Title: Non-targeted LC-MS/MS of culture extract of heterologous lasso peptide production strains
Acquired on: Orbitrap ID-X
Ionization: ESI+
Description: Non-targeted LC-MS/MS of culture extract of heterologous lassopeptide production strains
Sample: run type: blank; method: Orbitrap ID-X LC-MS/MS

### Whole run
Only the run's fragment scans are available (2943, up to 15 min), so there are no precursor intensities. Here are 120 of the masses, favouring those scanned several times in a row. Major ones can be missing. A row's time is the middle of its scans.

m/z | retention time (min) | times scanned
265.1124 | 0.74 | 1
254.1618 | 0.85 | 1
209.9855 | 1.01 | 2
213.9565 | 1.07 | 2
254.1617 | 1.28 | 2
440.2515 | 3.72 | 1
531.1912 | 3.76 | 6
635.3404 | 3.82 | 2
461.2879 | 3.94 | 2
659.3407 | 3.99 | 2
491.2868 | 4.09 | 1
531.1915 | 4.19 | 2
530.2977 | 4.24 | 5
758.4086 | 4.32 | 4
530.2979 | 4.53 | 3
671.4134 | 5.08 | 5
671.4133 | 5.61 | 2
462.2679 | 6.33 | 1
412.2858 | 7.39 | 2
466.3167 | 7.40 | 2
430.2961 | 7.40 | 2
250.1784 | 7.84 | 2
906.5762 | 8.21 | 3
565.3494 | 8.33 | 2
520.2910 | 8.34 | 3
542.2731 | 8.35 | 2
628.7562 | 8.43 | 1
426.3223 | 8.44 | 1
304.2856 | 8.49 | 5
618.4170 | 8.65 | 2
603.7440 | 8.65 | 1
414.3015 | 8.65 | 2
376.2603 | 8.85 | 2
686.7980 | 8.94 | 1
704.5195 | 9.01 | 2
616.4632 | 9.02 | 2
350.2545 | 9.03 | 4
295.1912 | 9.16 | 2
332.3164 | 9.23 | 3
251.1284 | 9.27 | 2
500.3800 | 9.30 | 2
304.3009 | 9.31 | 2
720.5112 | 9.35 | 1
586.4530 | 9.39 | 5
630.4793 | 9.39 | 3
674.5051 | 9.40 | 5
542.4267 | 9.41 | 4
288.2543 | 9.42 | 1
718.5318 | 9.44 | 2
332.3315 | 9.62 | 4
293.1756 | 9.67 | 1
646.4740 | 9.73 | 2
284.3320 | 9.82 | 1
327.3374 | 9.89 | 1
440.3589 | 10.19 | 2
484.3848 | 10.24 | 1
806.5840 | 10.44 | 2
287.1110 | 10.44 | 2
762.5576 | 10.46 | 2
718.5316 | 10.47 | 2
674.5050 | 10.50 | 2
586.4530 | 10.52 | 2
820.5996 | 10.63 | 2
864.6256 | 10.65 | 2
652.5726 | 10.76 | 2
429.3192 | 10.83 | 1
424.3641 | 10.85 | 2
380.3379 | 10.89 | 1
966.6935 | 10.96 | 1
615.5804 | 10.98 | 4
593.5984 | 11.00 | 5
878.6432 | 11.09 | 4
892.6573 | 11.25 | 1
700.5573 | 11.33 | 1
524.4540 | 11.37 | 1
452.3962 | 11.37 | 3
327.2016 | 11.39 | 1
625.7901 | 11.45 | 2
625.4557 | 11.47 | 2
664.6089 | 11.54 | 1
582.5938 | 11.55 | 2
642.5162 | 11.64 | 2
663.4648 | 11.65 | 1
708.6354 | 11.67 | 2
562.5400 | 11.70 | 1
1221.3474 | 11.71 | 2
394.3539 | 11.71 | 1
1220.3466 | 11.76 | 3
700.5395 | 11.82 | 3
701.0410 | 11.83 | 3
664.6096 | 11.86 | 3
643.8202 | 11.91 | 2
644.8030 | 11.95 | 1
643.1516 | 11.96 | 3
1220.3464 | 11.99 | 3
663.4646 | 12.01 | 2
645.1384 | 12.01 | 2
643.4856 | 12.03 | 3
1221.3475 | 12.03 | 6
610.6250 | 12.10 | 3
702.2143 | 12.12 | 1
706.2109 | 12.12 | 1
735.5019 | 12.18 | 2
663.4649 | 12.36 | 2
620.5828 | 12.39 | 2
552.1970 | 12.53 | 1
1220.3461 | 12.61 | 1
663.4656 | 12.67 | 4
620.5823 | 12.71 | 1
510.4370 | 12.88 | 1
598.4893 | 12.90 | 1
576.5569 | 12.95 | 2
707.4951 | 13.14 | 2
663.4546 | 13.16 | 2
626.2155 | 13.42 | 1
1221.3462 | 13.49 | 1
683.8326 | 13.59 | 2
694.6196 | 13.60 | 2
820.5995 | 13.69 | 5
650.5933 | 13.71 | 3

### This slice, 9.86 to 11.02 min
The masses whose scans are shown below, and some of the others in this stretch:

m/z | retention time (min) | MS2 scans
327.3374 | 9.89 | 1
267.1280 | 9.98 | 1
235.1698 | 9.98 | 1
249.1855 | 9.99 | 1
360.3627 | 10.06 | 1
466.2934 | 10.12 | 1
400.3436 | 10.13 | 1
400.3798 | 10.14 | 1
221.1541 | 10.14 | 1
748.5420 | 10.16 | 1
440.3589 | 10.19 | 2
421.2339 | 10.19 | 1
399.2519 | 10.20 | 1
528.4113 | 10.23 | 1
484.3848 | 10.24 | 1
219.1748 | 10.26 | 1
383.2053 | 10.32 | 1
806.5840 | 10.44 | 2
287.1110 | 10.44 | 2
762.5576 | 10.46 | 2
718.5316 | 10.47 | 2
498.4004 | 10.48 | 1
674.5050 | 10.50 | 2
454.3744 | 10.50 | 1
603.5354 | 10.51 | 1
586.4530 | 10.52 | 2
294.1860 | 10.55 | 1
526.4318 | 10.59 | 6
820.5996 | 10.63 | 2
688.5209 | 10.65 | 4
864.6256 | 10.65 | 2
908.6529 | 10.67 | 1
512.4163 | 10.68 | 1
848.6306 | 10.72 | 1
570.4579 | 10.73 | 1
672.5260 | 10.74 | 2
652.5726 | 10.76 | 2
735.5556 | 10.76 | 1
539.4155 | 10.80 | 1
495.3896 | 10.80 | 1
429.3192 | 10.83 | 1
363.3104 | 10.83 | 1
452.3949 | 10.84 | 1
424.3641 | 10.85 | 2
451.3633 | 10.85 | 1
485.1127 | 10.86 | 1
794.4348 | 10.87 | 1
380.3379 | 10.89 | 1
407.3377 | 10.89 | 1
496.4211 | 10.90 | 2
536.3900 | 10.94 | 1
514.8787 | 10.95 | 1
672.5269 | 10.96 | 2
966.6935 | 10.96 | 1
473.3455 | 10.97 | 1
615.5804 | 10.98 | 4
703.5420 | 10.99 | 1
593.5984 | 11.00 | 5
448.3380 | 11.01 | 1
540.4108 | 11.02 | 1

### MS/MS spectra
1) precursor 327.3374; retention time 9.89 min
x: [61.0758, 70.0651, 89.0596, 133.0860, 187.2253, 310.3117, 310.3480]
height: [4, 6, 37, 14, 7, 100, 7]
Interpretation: Ion formula C20H43N2O+; adduct and structure open.

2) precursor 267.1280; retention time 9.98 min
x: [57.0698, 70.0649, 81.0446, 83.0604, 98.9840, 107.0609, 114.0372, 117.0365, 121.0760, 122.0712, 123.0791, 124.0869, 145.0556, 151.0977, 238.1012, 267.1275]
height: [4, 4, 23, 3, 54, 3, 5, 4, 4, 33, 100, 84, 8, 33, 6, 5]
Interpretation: Tentative composition C12H19N4OS+. Estimated probability 0.83.
Peak formulas, by exact mass: 70.0649: C4H8N+; 81.0446: C4H5N2+; 114.0372: C5H8NS+; 121.0760: C7H9N2+; 122.0712: C6H8N3+; 123.0791: C6H9N3+•; 124.0869: C6H10N3+; 151.0977: C7H11N4+; 238.1012: C11H16N3OS+ loss of CH3N; 267.1275: precursor

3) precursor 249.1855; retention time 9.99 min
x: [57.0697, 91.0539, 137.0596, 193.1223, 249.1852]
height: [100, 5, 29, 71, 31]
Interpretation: Ion formula C16H25O2+; adduct and structure open. Estimated probability 1.00.
Peak formulas, by exact mass: 57.0697: C4H9+; 91.0539: C7H7+; 137.0596: C8H9O2+; 193.1223: C12H17O2+ loss of C4H8; 249.1852: precursor

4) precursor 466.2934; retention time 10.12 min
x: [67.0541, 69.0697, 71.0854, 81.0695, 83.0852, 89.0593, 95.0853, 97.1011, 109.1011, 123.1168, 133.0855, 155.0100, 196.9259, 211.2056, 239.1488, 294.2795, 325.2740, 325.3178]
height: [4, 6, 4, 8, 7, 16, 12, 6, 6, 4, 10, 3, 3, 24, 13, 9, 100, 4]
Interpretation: Level 3: LPE 17:1 | C22H44NO7P | [M+H]+.
Peak formulas, by exact mass: 69.0697: C5H9+; 81.0695: C6H9+; 83.0852: C6H11+; 89.0593: C4H9O2+; 95.0853: C7H11+; 97.1011: C7H13+; 109.1011: C8H13+; 211.2056: C14H27O+; 294.2795: C19H36NO+; 325.2740: C20H37O3+

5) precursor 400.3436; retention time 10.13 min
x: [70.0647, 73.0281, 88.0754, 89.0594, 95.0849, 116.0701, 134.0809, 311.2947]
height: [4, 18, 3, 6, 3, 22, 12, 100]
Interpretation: Ion formula C23H46NO4+; adduct and structure open. Estimated probability 1.00.
Peak formulas, by exact mass: 73.0281: C3H5O2+; 116.0701: C5H10NO2+; 134.0809: C5H12NO3+; 311.2947: C20H39O2+ loss of C3H7NO2

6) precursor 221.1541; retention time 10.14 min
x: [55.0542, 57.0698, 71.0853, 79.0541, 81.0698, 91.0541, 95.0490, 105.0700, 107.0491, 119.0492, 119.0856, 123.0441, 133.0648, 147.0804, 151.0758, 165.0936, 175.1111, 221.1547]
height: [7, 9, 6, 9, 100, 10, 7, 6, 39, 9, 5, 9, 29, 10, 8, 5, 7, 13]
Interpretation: C14H21O2+; most likely C14H20O2 as [M+H]+. No structure assigned. Estimated probability 0.99. Class: Organooxygen compounds.
Possible structures for C14H20O2 [M+H]+ (probability): 1-(2-ethoxyphenyl)-4-methylpentan-1-one, CCOc1ccccc1C(=O)CCC(C)C: 0.21; 1-(4-ethoxyphenyl)-4-methylpentan-1-one, CCOc1ccc(C(=O)CCC(C)C)cc1: 0.06; none of these: 0.73
Peak formulas, by exact mass: 55.0542: C4H7+; 57.0698: C4H9+; 71.0853: C5H11+; 79.0541: C6H7+; 81.0698: C6H9+; 91.0541: C7H7+; 95.0490: C6H7O+; 105.0700: C8H9+; 107.0491: C7H7O+; 119.0492: C8H7O+; 119.0856: C9H11+; 123.0441: C7H7O2+ loss of C7H14; 133.0648: C9H9O+ loss of C5H12O; 147.0804: C10H11O+ loss of C4H10O; 151.0758: C9H11O2+ loss of C5H10; 175.1111: C12H15O+ loss of C2H6O; 221.1547: precursor

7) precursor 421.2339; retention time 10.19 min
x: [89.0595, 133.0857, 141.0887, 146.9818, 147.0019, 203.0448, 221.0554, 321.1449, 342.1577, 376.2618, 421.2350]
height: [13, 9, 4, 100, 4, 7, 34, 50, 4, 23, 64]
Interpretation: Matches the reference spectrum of Tri(butoxyethyl)phosphate. Formula C18H39O7P, ion [M+Na]+, structure CCCCOCCOP(=O)(OCCOCCCC)OCCOCCCC.
Peak formulas, by exact mass: 141.0887: C6H14NaO2+; 146.9818: C2H5NaO4P+; 203.0448: C6H13NaO4P+; 221.0554: C6H15NaO5P+; 421.2350: precursor

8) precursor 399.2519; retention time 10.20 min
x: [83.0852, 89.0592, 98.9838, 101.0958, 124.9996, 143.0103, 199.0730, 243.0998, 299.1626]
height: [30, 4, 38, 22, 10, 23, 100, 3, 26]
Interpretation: Appears at about the same time as scan 7, and together they fit one molecule, C18H39O7P, as [M+Na]+ there and [M+H]+ here. [M+H]+ of Tri(butoxyethyl)phosphate (C18H39O7P); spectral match. C(CC)COCCOP(=O)(OCCOCCCC)OCCOCCCC.
Peak formulas, by exact mass: 83.0852: C6H11+; 98.9838: H4O4P+; 101.0958: C6H13O+ (piece *CCOCCCC); 124.9996: C2H6O4P+; 143.0103: C2H8O5P+; 199.0730: C6H16O5P+; 243.0998: C8H20O6P+; 299.1626: C12H28O6P+ (piece *OP(=O)(OCCOCCCC)OCCOCCCC)

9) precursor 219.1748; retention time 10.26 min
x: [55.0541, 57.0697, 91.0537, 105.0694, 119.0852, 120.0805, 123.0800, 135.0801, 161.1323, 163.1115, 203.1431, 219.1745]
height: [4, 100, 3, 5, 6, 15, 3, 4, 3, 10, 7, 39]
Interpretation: Precursor ion composition C15H23O+; no structure assigned.
Peak formulas, by exact mass: 57.0697: C4H9+; 105.0694: C8H9+; 119.0852: C9H11+; 135.0801: C9H11O+ loss of C6H12; 163.1115: C11H15O+ loss of C4H8; 203.1431: C14H19O+ loss of CH4; 219.1745: precursor

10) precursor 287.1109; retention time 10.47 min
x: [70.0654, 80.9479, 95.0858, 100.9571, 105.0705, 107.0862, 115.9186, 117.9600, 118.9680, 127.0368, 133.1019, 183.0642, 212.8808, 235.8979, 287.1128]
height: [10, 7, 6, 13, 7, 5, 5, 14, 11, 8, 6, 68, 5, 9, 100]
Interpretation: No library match. No formula scored well. Low-mass fragments fit 95.0858 C7H11+, 70.0654 C4H8N+.

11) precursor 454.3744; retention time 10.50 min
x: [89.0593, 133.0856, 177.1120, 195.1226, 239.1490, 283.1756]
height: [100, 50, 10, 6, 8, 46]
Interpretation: C23H52NO7+; most likely C23H48O7 as [M+NH4]+. No structure assigned. Estimated probability 0.98.
Possible structures for C23H48O7 [M+NH4]+ (probability): CCCCCCCCCCCOCCOCCOCCOCCOCCOCCO: 0.13; CCCCCCCCCC(C)OCCOCCOCCOCCOCCOCCO (in silico): 0.11; CCCCCCC(CCCC)OCCOCCOCCOCCOCCOCCO: 0.03; CCCCCCCCC(CC)OCCOCCOCCOCCOCCOCCO (in silico): 0.03; none of these: 0.70
Peak formulas, by exact mass: 89.0593: C4H9O2+; 195.1226: C8H19O5+; 239.1490: C10H23O6+; 283.1756: C12H27O7+

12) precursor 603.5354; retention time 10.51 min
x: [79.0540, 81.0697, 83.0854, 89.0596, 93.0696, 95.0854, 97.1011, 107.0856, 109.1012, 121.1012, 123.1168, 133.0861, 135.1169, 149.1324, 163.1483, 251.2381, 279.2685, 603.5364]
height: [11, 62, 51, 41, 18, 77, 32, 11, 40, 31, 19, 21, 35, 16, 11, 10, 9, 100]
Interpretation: C39H71O4+; most likely C39H72O5 as [M+H-H2O]+. No structure assigned. Estimated probability 0.83.
Peak formulas, by exact mass: 79.0540: C6H7+; 81.0697: C6H9+; 83.0854: C6H11+; 93.0696: C7H9+; 95.0854: C7H11+; 97.1011: C7H13+; 107.0856: C8H11+; 109.1012: C8H13+; 121.1012: C9H13+; 123.1168: C9H15+; 135.1169: C10H15+; 149.1324: C11H17+; 163.1483: C12H19+; 279.2685: C19H35O+; 603.5364: precursor

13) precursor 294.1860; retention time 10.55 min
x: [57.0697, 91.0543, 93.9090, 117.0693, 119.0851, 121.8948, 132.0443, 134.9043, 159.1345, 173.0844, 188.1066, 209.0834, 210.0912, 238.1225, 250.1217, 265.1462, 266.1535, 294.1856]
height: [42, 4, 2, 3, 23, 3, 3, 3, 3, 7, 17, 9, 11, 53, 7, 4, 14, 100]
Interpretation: C20H24NO+; most likely C20H23NO as [M+H]+. No structure assigned. Estimated probability 0.75.
Peak formulas, by exact mass: 57.0697: C4H9+; 91.0543: C7H7+; 117.0693: C9H9+; 119.0851: C9H11+; 132.0443: C8H6NO+; 173.0844: C11H11NO+•; 188.1066: C12H14NO+; 209.0834: C14H11NO+•; 210.0912: C14H12NO+ loss of C6H12; 238.1225: C16H16NO+ loss of C4H8; 250.1217: C17H16NO+ loss of C3H8; 266.1535: C18H20NO+ loss of C2H4; 294.1856: precursor

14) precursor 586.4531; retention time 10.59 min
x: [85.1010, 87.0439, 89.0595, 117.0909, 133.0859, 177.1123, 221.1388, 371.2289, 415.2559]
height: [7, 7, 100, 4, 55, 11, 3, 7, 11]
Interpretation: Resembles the [M+NH4]+ spectrum of Polidocanol (CCCCCCCCCCCCOCCOCCOCCOCCOCCOCCOCCOCCOCCO, m/z 600.4681); the precursor differs by -CH2. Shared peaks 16, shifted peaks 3. Formula C29H60O10, [M+NH4]+. Reads as one CH2 fewer (demethylated form or lower homolog). The formula is firmer than the structure.
Peak formulas, by exact mass: 85.1010: C6H13+; 87.0439: C4H7O2+; 89.0595: C4H9O2+; 117.0909: C6H13O2+; 221.1388: C10H21O5+

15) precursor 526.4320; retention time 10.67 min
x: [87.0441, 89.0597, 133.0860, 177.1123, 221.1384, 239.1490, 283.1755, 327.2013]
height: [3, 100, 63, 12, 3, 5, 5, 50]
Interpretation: C27H60NO8+; most likely C27H56O8 as [M+NH4]+. No structure assigned. Estimated probability 0.99.
Possible structures for C27H56O8 [M+NH4]+ (probability): CCCCCCCCCCCCCOCCOCCOCCOCCOCCOCCOCCO: 0.19; CCCCCCCCCCCC(C)OCCOCCOCCOCCOCCOCCOCCO (in silico): 0.10; none of these: 0.71
Peak formulas, by exact mass: 239.1490: C10H23O6+; 283.1755: C12H27O7+; 327.2013: C14H31O8+

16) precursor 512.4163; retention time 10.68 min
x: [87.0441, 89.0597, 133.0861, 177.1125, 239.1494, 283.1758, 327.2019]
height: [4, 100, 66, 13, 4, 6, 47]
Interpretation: C26H58NO8+; most likely C26H54O8 as [M+NH4]+. No structure assigned. Estimated probability 0.96.
Peak formulas, by exact mass: 87.0441: C4H7O2+; 89.0597: C4H9O2+; 239.1494: C10H23O6+; 283.1758: C12H27O7+; 327.2019: C14H31O8+

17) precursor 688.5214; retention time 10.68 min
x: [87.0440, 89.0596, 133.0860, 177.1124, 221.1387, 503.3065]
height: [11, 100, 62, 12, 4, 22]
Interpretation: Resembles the [M+NH4]+ spectrum of Polidocanol (CCCCCCCCCCCCOCCOCCOCCOCCOCCOCCOCCOCCOCCO, m/z 600.4681); the precursor differs by +C4H8O2. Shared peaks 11, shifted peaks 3. Likely C34H70O12, observed as [M+NH4]+. Treat the relationship as a lead only.
Peak formulas, by exact mass: 87.0440: C4H7O2+; 89.0596: C4H9O2+; 221.1387: C10H21O5+; 503.3065: C22H47O12+

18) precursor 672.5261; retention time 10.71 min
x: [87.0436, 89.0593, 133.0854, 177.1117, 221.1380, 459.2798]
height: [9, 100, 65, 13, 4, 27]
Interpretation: C34H74NO11+; most likely C34H70O11 as [M+NH4]+. No structure assigned. Estimated probability 0.93.
Possible structures for C34H70O11 [M+NH4]+ (probability): CCCCCCCCCCCCCCOCCOCCOCCOCCOCCOCCOCCOCCOCCOCCO: 0.28; CCCCCCCCCCCCC(C)OCCOCCOCCOCCOCCOCCOCCOCCOCCOCCO (in silico): 0.05; none of these: 0.67
Peak formulas, by exact mass: 87.0436: C4H7O2+; 89.0593: C4H9O2+; 221.1380: C10H21O5+; 459.2798: C20H43O11+

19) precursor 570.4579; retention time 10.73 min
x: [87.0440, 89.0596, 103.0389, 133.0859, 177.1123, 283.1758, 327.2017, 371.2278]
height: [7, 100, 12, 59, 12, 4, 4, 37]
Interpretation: C29H64NO9+; most likely C29H60O9 as [M+NH4]+. No structure assigned. Estimated probability 0.95.
Possible structures for C29H60O9 [M+NH4]+ (probability): CCCCCCCCCCCC(C)OCCOCCOCCOCCOCCOCCOCCOCCO: 0.26; CCCCCCCCCCCCCOCCOCCOCCOCCOCCOCCOCCOCCO: 0.14; CCCCCCCCCCC(CC)OCCOCCOCCOCCOCCOCCOCCOCCO (in silico): 0.04; CCCCCCC(CCCCCC)OCCOCCOCCOCCOCCOCCOCCOCCO (in silico): 0.03; none of these: 0.53
Peak formulas, by exact mass: 87.0440: C4H7O2+; 89.0596: C4H9O2+; 103.0389: C4H7O3+; 371.2278: C16H35O9+

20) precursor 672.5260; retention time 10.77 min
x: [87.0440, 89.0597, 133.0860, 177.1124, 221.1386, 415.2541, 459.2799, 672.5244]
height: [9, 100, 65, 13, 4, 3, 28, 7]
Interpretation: C34H74NO11+; most likely C34H70O11 as [M+NH4]+. No structure assigned. Estimated probability 0.93.
Possible structures for C34H70O11 [M+NH4]+ (probability): CCCCCCCCCCCCCCOCCOCCOCCOCCOCCOCCOCCOCCOCCOCCO: 0.28; CCCCCCCCCCCCC(C)OCCOCCOCCOCCOCCOCCOCCOCCOCCOCCO (in silico): 0.05; none of these: 0.67
Peak formulas, by exact mass: 87.0440: C4H7O2+; 89.0597: C4H9O2+; 459.2799: C20H43O11+; 672.5244: precursor

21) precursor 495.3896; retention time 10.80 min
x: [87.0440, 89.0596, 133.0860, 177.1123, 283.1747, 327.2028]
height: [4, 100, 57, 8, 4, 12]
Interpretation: C26H55O8+; most likely C26H54O8 as [M+H]+. No structure assigned. Estimated probability 0.98.
Possible structures for C26H54O8 [M+H]+ (probability): Dodecylheptaglycol, CCCCCCCCCCCCOCCOCCOCCOCCOCCOCCOCCO: 0.45; CCCCCCCC(CCCC)OCCOCCOCCOCCOCCOCCOCCO: 0.04; CCCCCCCCCCC(C)OCCOCCOCCOCCOCCOCCOCCO (in silico): 0.03; none of these: 0.48
Peak formulas, by exact mass: 89.0596: C4H9O2+

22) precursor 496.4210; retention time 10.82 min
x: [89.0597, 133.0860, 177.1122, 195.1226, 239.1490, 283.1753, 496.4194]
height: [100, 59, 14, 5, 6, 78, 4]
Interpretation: C26H58NO7+; most likely C26H54O7 as [M+NH4]+. No structure assigned. Estimated probability 0.92.
Peak formulas, by exact mass: 195.1226: C8H19O5+; 239.1490: C10H23O6+; 283.1753: C12H27O7+; 496.4194: precursor

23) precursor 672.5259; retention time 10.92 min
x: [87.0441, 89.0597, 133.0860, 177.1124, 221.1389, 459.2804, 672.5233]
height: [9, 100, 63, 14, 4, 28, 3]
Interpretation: C34H74NO11+; most likely C34H70O11 as [M+NH4]+. No structure assigned. Estimated probability 0.93.
Possible structures for C34H70O11 [M+NH4]+ (probability): CCCCCCCCCCCCCCOCCOCCOCCOCCOCCOCCOCCOCCOCCOCCO: 0.28; CCCCCCCCCCCCC(C)OCCOCCOCCOCCOCCOCCOCCOCCOCCOCCO (in silico): 0.05; none of these: 0.67
Peak formulas, by exact mass: 87.0441: C4H7O2+; 89.0597: C4H9O2+; 459.2804: C20H43O11+; 672.5233: precursor

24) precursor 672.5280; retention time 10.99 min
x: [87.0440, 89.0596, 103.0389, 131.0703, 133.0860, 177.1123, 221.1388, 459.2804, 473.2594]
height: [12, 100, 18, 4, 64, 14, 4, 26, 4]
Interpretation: C34H74NO11+; most likely C34H70O11 as [M+NH4]+. No structure assigned. Estimated probability 0.93.
Possible structures for C34H70O11 [M+NH4]+ (probability): CCCCCCCCCCCCCCOCCOCCOCCOCCOCCOCCOCCOCCOCCOCCO: 0.28; CCCCCCCCCCCCC(C)OCCOCCOCCOCCOCCOCCOCCOCCOCCOCCO (in silico): 0.05; none of these: 0.67
Peak formulas, by exact mass: 87.0440: C4H7O2+; 89.0596: C4H9O2+; 103.0389: C4H7O3+; 131.0703: C6H11O3+; 459.2804: C20H43O11+

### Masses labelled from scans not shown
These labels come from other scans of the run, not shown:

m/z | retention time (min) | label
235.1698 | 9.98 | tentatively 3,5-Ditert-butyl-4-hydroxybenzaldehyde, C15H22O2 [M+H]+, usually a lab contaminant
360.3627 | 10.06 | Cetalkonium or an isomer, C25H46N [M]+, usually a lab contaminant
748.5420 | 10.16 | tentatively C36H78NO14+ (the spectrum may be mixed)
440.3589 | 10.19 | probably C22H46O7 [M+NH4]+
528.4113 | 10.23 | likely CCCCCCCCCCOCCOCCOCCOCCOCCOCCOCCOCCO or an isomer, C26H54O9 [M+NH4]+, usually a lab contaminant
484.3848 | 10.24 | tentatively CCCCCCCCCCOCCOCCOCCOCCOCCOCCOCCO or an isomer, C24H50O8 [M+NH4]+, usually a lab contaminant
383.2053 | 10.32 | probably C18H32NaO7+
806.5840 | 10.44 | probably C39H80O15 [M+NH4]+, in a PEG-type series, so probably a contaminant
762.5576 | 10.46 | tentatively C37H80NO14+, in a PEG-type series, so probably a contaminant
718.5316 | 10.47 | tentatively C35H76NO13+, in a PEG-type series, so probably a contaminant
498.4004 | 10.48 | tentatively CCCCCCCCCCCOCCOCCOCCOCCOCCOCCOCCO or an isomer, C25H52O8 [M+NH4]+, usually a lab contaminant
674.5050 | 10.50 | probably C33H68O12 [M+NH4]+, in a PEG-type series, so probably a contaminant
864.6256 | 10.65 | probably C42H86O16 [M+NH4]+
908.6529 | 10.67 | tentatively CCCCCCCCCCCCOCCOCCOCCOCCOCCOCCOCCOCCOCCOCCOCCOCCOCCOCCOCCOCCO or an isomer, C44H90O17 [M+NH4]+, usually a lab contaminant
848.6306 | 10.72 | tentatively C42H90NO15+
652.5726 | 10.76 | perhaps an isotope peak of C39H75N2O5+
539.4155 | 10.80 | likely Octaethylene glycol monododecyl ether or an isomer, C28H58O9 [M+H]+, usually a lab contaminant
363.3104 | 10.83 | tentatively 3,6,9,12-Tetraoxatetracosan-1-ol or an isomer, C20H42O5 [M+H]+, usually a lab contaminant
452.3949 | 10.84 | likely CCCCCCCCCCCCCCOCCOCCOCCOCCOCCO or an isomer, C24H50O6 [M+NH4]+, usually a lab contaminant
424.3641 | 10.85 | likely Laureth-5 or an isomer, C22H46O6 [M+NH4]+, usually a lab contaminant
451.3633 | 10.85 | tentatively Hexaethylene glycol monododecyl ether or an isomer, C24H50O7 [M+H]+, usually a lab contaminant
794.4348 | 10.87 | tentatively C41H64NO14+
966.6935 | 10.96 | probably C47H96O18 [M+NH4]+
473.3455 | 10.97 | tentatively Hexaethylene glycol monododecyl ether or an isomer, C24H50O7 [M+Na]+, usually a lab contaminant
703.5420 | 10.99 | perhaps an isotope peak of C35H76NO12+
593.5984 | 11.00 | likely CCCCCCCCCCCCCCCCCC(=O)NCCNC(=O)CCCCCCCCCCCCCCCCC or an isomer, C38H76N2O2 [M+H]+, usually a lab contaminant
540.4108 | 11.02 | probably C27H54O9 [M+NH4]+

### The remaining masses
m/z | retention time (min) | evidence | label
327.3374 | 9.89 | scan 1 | probably C20H43N2O+
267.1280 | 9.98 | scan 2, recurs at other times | tentatively C12H19N4OS+ (perhaps background, or a peak's tail)
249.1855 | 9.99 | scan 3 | C16H25O2+
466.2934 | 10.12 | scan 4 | LPE 17:1, C22H44NO7P [M+H]+
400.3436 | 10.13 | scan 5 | C23H46NO4+
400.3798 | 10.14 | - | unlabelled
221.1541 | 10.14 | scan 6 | probably C14H20O2 [M+H]+
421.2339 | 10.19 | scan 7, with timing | probably [M+Na]+ of the molecule that gives 399.2519 (putatively Tri(butoxyethyl)phosphate), usually a lab contaminant
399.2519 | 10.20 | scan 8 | putatively Tri(butoxyethyl)phosphate, C18H39O7P [M+H]+, usually a lab contaminant
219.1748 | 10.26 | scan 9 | C15H23O+
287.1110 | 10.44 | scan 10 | unlabelled
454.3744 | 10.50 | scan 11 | probably C23H48O7 [M+NH4]+, in a PEG-type series, so probably a contaminant
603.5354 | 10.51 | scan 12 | probably C39H72O5 [M+H-H2O]+
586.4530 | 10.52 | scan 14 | probably C29H60O10 [M+NH4]+, in a PEG-type series, so probably a contaminant
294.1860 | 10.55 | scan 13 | probably C20H23NO [M+H]+
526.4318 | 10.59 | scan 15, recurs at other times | probably C27H56O8 [M+NH4]+ (perhaps background, or a peak's tail)
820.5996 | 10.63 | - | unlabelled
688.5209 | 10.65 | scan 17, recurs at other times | probably C34H70O12 [M+NH4]+ (perhaps background, or a peak's tail)
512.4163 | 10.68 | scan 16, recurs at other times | probably C26H54O8 [M+NH4]+ (perhaps background, or a peak's tail)
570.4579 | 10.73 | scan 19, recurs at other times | probably C29H60O9 [M+NH4]+ (perhaps background, or a peak's tail)
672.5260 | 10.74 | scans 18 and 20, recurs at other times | probably C34H70O11 [M+NH4]+ (perhaps background, or a peak's tail)
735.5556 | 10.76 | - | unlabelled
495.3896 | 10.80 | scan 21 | probably C26H54O8 [M+H]+, in a PEG-type series, so probably a contaminant
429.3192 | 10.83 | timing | probably [M+Na]+ of the molecule that gives 424.3641 (likely Laureth-5 or an isomer), usually a lab contaminant
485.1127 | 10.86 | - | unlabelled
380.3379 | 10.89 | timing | probably [M+NH4]+ of the molecule that gives 363.3104 (tentatively 3,6,9,12-Tetraoxatetracosan-1-ol or an isomer), usually a lab contaminant
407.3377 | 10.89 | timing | probably [M+H]+ of the molecule that gives 424.3641 (likely Laureth-5 or an isomer), usually a lab contaminant
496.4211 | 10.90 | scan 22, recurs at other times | probably C26H54O7 [M+NH4]+ (perhaps background, or a peak's tail)
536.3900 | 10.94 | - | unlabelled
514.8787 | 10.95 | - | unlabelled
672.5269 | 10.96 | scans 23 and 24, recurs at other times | probably C34H70O11 [M+NH4]+ (perhaps background, or a peak's tail)
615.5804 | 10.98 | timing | probably [M+Na]+ of the molecule that gives 593.5984 (C38H76N2O2), usually a lab contaminant
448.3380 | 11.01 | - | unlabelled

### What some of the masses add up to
- At 10.20 min, 2 masses probably come from one molecule, putatively Tri(butoxyethyl)phosphate (C18H39O7P), usually a lab contaminant: 399.2519 [M+H]+ and 421.2339 [M+Na]+.
- At 10.83 min, 2 masses probably come from one molecule, tentatively 3,6,9,12-Tetraoxatetracosan-1-ol or an isomer (C20H42O5), usually a lab contaminant: 363.3104 [M+H]+ and 380.3379 [M+NH4]+.
- At 10.85 min, 3 masses probably come from one molecule, likely Laureth-5 or an isomer (C22H46O6), usually a lab contaminant: 424.3641 [M+NH4]+, 407.3377 [M+H]+ and 429.3192 [M+Na]+.
- At 11.00 min, 2 masses probably come from one molecule, likely CCCCCCCCCCCCCCCCCC(=O)NCCNC(=O)CCCCCCCCCCCCCCCCC or an isomer (C38H76N2O2), usually a lab contaminant: 593.5984 [M+H]+ and 615.5804 [M+Na]+.